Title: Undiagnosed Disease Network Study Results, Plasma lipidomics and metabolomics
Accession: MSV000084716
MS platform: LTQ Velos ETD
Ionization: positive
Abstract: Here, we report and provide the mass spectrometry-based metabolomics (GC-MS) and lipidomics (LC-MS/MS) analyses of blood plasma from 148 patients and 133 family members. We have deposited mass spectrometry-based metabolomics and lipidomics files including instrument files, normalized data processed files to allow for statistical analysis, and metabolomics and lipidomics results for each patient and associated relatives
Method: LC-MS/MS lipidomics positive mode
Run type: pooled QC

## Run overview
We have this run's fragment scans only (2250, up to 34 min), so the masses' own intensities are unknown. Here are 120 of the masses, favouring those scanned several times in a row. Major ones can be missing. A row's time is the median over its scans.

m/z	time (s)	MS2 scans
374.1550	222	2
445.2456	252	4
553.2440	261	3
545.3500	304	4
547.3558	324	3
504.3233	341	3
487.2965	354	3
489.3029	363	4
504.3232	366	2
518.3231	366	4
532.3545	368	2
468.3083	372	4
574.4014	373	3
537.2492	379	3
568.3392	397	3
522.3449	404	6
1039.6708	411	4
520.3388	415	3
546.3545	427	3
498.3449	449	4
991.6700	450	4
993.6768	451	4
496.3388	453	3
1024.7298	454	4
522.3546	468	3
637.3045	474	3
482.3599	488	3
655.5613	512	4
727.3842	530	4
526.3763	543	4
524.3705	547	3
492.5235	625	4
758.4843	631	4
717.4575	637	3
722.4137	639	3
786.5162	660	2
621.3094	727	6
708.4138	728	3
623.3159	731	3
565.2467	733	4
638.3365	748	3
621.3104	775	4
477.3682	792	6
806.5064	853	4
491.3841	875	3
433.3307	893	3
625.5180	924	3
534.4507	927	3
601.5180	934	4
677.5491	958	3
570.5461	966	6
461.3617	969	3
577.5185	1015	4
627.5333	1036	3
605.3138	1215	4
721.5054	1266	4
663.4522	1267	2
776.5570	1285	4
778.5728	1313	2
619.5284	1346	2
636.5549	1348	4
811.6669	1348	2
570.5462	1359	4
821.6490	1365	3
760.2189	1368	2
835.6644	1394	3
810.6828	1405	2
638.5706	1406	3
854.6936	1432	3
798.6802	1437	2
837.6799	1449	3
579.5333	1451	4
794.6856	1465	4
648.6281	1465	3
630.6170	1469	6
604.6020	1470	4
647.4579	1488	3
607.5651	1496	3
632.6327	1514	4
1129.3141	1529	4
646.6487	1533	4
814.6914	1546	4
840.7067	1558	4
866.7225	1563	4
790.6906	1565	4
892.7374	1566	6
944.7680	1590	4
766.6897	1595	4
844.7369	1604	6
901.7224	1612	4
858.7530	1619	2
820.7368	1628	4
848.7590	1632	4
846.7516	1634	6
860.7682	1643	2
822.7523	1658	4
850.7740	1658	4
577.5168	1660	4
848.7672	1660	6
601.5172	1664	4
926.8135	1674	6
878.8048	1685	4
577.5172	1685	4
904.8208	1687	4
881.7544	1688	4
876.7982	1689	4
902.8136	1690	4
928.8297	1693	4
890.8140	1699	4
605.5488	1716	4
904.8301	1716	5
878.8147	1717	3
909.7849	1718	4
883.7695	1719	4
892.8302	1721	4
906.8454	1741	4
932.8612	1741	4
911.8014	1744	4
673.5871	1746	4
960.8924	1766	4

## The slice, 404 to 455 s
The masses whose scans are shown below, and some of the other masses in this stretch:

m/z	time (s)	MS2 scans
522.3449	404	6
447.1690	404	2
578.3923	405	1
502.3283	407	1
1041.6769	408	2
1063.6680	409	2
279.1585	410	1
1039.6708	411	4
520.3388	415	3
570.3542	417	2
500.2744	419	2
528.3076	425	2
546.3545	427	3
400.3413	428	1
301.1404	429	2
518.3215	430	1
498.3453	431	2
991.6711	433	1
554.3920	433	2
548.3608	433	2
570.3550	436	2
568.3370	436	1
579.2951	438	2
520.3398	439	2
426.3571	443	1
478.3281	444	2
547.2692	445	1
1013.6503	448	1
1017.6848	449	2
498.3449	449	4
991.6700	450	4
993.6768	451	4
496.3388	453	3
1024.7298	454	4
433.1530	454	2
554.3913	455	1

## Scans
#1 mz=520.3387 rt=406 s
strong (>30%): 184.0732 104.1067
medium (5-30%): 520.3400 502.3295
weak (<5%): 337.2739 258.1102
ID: Fragments are those of a lysophosphatidylcholine. Mass fits LPC 18:2, C26H50NO7P, as [M+H]+.
Assigned peaks:
- 104.1067 = C5H14NO+
- 184.0732 = C5H15NO4P+
- 502.3295 = C26H49NO6P+ (H2O lost)
- 520.3400 = precursor

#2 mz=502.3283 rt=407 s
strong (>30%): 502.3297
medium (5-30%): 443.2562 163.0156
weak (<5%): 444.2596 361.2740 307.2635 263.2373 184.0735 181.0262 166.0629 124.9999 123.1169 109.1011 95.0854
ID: Best ion formula, uncertain: C26H49NO6P+.
Assigned peaks:
- 95.0854 = C7H11+
- 124.9999 = C2H6O4P+
- 163.0156 = C5H8O4P+
- 166.0629 = C5H13NO3P+
- 181.0262 = C5H10O5P+
- 184.0735 = C5H15NO4P+
- 263.2373 = C18H31O+
- 361.2740 = C23H37O3+
- 443.2562 = C23H40O6P+ (C3H9N lost)
- 502.3297 = precursor

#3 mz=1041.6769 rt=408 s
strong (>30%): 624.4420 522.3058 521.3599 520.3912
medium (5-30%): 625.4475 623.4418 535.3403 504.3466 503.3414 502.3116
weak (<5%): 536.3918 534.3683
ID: Best ion formula, uncertain: C52H101N2O14P2+. The selected precursor is its M+2 isotope peak.

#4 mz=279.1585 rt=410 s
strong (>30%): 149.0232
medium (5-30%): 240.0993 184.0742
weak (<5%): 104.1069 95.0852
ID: [M+H]+ of C16H22O4; a weak lead is Dibutyl phthalate, CCCCOC(=O)c1ccccc1C(=O)OCCCC or something close to it.
Assigned peaks:
- 149.0232 = C8H5O3+

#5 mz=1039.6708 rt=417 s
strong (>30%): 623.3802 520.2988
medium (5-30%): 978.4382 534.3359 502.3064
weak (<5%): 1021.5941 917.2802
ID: Elutes with scan 1, and together they fit one molecule, C26H50NO7P, as [M+H]+ there and [2M+H]+ here. That would make the ion C52H101N2O14P2+.

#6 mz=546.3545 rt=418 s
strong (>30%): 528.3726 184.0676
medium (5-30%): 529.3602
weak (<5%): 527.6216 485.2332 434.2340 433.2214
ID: Best ion formula, uncertain: C28H53NO7P+. Much of the strong signal is not assigned to this ion.

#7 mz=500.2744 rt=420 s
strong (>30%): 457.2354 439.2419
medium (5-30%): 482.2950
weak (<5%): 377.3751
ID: The ion is C23H44NNaO7P+. A better scan would help confirm this.

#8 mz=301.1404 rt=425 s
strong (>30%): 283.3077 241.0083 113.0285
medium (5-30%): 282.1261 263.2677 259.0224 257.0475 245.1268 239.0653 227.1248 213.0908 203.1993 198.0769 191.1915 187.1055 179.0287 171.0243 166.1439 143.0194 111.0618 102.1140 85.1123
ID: The ion is C16H22NaO4+. Another ion of the same compound would help confirm this.

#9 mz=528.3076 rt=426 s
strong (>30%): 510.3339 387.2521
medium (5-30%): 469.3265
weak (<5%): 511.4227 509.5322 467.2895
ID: The ion is C27H47NO7P+. A better scan would help confirm this. Much of the strong signal is not assigned to this ion.

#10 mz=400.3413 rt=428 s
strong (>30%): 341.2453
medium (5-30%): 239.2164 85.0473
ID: Best ion formula, uncertain: C23H46NO4+. Much of the strong signal is not assigned to this ion.

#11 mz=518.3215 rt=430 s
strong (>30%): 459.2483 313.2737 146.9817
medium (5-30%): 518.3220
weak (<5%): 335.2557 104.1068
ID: Tentatively the lipid LPC 16:0 (C24H50NO7P, [M+Na]+).
Assigned peaks:
- 146.9817 = C2H5NaO4P+
- 313.2737 = C19H37O3+
- 459.2483 = C21H41NaO7P+ (C3H9N lost)
- 518.3220 = precursor

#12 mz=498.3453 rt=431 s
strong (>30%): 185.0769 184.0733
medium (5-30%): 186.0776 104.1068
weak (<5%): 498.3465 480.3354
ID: Best ion formula, uncertain: C24H51NO7P+. The selected precursor is its M+2 isotope peak.

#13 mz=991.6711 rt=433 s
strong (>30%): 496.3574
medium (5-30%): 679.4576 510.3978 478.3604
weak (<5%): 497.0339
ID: Best ion formula, uncertain: C48H101N2O14P2+. A better scan would help confirm this.
Assigned peaks:
- 496.3574 = C35H46NO+

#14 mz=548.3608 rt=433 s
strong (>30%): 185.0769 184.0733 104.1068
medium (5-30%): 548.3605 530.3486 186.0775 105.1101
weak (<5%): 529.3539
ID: Tentatively the lipid LPC 20:3 (C28H52NO7P, [M+H]+). The selected precursor is its M+2 isotope peak.

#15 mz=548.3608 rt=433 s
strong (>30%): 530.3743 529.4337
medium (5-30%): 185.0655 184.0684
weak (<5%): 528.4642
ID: The ion is C28H53NO7P+. The selected precursor is its M+2 isotope peak.

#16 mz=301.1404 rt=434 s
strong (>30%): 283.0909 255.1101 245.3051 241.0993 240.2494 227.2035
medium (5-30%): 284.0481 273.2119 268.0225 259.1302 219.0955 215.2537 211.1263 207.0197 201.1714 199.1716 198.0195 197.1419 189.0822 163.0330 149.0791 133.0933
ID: The ion is C16H22NaO4+. Another ion of the same compound would help confirm this.

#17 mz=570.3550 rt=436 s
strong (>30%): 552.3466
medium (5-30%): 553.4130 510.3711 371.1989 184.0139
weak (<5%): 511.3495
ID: Probably LPC 22:5, C30H52NO7P, as [M+H]+. A better scan would help confirm this.
Assigned peaks:
- 371.1989 = C19H32O5P+
- 552.3466 = C30H51NO6P+ (H2O lost)

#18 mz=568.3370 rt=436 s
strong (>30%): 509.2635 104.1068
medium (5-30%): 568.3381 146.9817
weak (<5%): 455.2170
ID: Likely formula C28H52NO7P ([M+Na]+, ion C28H52NNaO7P+).
Assigned peaks:
- 104.1068 = C5H14NO+
- 146.9817 = C2H5NaO4P+
- 509.2635 = C25H43NaO7P+ (C3H9N lost)
- 568.3381 = precursor

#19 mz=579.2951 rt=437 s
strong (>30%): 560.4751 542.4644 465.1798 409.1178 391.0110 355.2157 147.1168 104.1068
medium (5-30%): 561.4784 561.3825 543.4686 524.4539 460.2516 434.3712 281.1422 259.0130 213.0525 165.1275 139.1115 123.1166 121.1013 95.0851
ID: Small ions: 165.1275 C11H17O+, 147.1168 C11H15+, 139.1115 C9H15O+, 123.1166 C9H15+, 121.1013 C9H13+, 104.1068 C5H14NO+, 95.0851 C7H11+. Often a marker: 104.1068 (choline); isomers are possible.

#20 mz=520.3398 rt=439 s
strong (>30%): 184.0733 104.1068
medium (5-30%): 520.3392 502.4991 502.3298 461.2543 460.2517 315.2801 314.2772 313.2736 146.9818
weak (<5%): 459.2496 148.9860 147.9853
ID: Tentatively the lipid LPC 18:2 (C26H50NO7P, [M+H]+).
Assigned peaks:
- 104.1068 = C5H14NO+
- 184.0733 = C5H15NO4P+
- 313.2736 = C19H37O3+
- 502.3298 = C26H49NO6P+ (H2O lost)
- 520.3392 = precursor

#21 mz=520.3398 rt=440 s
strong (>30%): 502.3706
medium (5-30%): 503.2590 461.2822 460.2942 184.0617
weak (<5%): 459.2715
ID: Best ion formula, uncertain: C26H51NO7P+. A better scan would help confirm this. Much of the strong signal is not assigned to this ion.

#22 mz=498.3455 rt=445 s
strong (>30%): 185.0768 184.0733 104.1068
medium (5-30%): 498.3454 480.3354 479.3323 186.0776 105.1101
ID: The ion is C24H51NO7P+. Class: Glycerophospholipids. The selected precursor is its M+2 isotope peak.

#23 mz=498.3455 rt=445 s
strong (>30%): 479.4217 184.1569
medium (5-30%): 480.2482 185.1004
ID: The ion is C24H51NO7P+. The selected precursor is its M+2 isotope peak.

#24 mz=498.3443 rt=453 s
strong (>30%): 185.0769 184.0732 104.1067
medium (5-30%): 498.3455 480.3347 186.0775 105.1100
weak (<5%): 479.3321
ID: Best ion formula, uncertain: C24H51NO7P+. The selected precursor is its M+2 isotope peak.

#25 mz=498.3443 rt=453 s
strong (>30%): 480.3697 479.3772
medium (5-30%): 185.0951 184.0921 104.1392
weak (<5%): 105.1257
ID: Best ion formula, uncertain: C27H48NO7+. A better scan would help confirm this. Much of the strong signal is not assigned to this ion.

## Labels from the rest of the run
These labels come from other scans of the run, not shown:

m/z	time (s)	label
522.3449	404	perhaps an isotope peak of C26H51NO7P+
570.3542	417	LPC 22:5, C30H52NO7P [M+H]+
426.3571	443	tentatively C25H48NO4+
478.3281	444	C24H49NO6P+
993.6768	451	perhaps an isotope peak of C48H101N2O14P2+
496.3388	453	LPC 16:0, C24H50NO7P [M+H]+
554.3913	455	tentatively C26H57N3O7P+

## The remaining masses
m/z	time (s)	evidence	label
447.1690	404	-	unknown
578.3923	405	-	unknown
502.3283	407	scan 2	tentatively C26H49NO6P+
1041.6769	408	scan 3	perhaps an isotope peak of C52H101N2O14P2+
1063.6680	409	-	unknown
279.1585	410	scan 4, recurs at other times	tentatively Dibutyl phthalate or an isomer, C16H22O4 [M+H]+, usually a lab contaminant (perhaps background, or a peak's tail)
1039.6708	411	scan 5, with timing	probably [2M+H]+ of the molecule that gives 520.3388 (LPC 18:2)
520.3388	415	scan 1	LPC 18:2, C26H50NO7P [M+H]+
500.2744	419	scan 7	probably C23H44NNaO7P+
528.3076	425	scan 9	probably C27H47NO7P+ (the spectrum may be mixed)
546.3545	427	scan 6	tentatively C28H53NO7P+ (the spectrum may be mixed)
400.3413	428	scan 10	tentatively C23H46NO4+ (the spectrum may be mixed)
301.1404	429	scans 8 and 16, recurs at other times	probably C16H22NaO4+ (perhaps background, or a peak's tail)
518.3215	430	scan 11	tentatively LPC 16:0, C24H50NO7P [M+Na]+
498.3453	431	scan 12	perhaps an isotope peak of C24H51NO7P+
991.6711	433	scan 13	tentatively C48H101N2O14P2+
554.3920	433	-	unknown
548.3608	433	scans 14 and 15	perhaps an isotope peak of C28H53NO7P+
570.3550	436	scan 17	likely LPC 22:5, C30H52NO7P [M+H]+
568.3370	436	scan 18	probably C28H52NO7P [M+Na]+
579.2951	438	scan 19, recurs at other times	unknown (perhaps background, or a peak's tail)
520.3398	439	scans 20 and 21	tentatively LPC 18:2, C26H50NO7P [M+H]+
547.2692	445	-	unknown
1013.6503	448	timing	probably [2M+Na]+ of the molecule that gives 496.3388 (LPC 16:0)
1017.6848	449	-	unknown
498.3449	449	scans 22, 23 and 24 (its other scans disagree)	perhaps an isotope peak of C24H51NO7P+
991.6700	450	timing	probably [2M+H]+ of the molecule that gives 496.3388 (LPC 16:0)
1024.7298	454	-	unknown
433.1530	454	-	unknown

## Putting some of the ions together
- At 415 s, 2 masses probably come from one molecule, LPC 18:2 (C26H50NO7P): 520.3388 [M+H]+ and 1039.6708 [2M+H]+.
- At 453 s, 3 masses probably come from one molecule, LPC 16:0 (C24H50NO7P): 496.3388 [M+H]+, 991.6700 [2M+H]+ and 1013.6503 [2M+Na]+.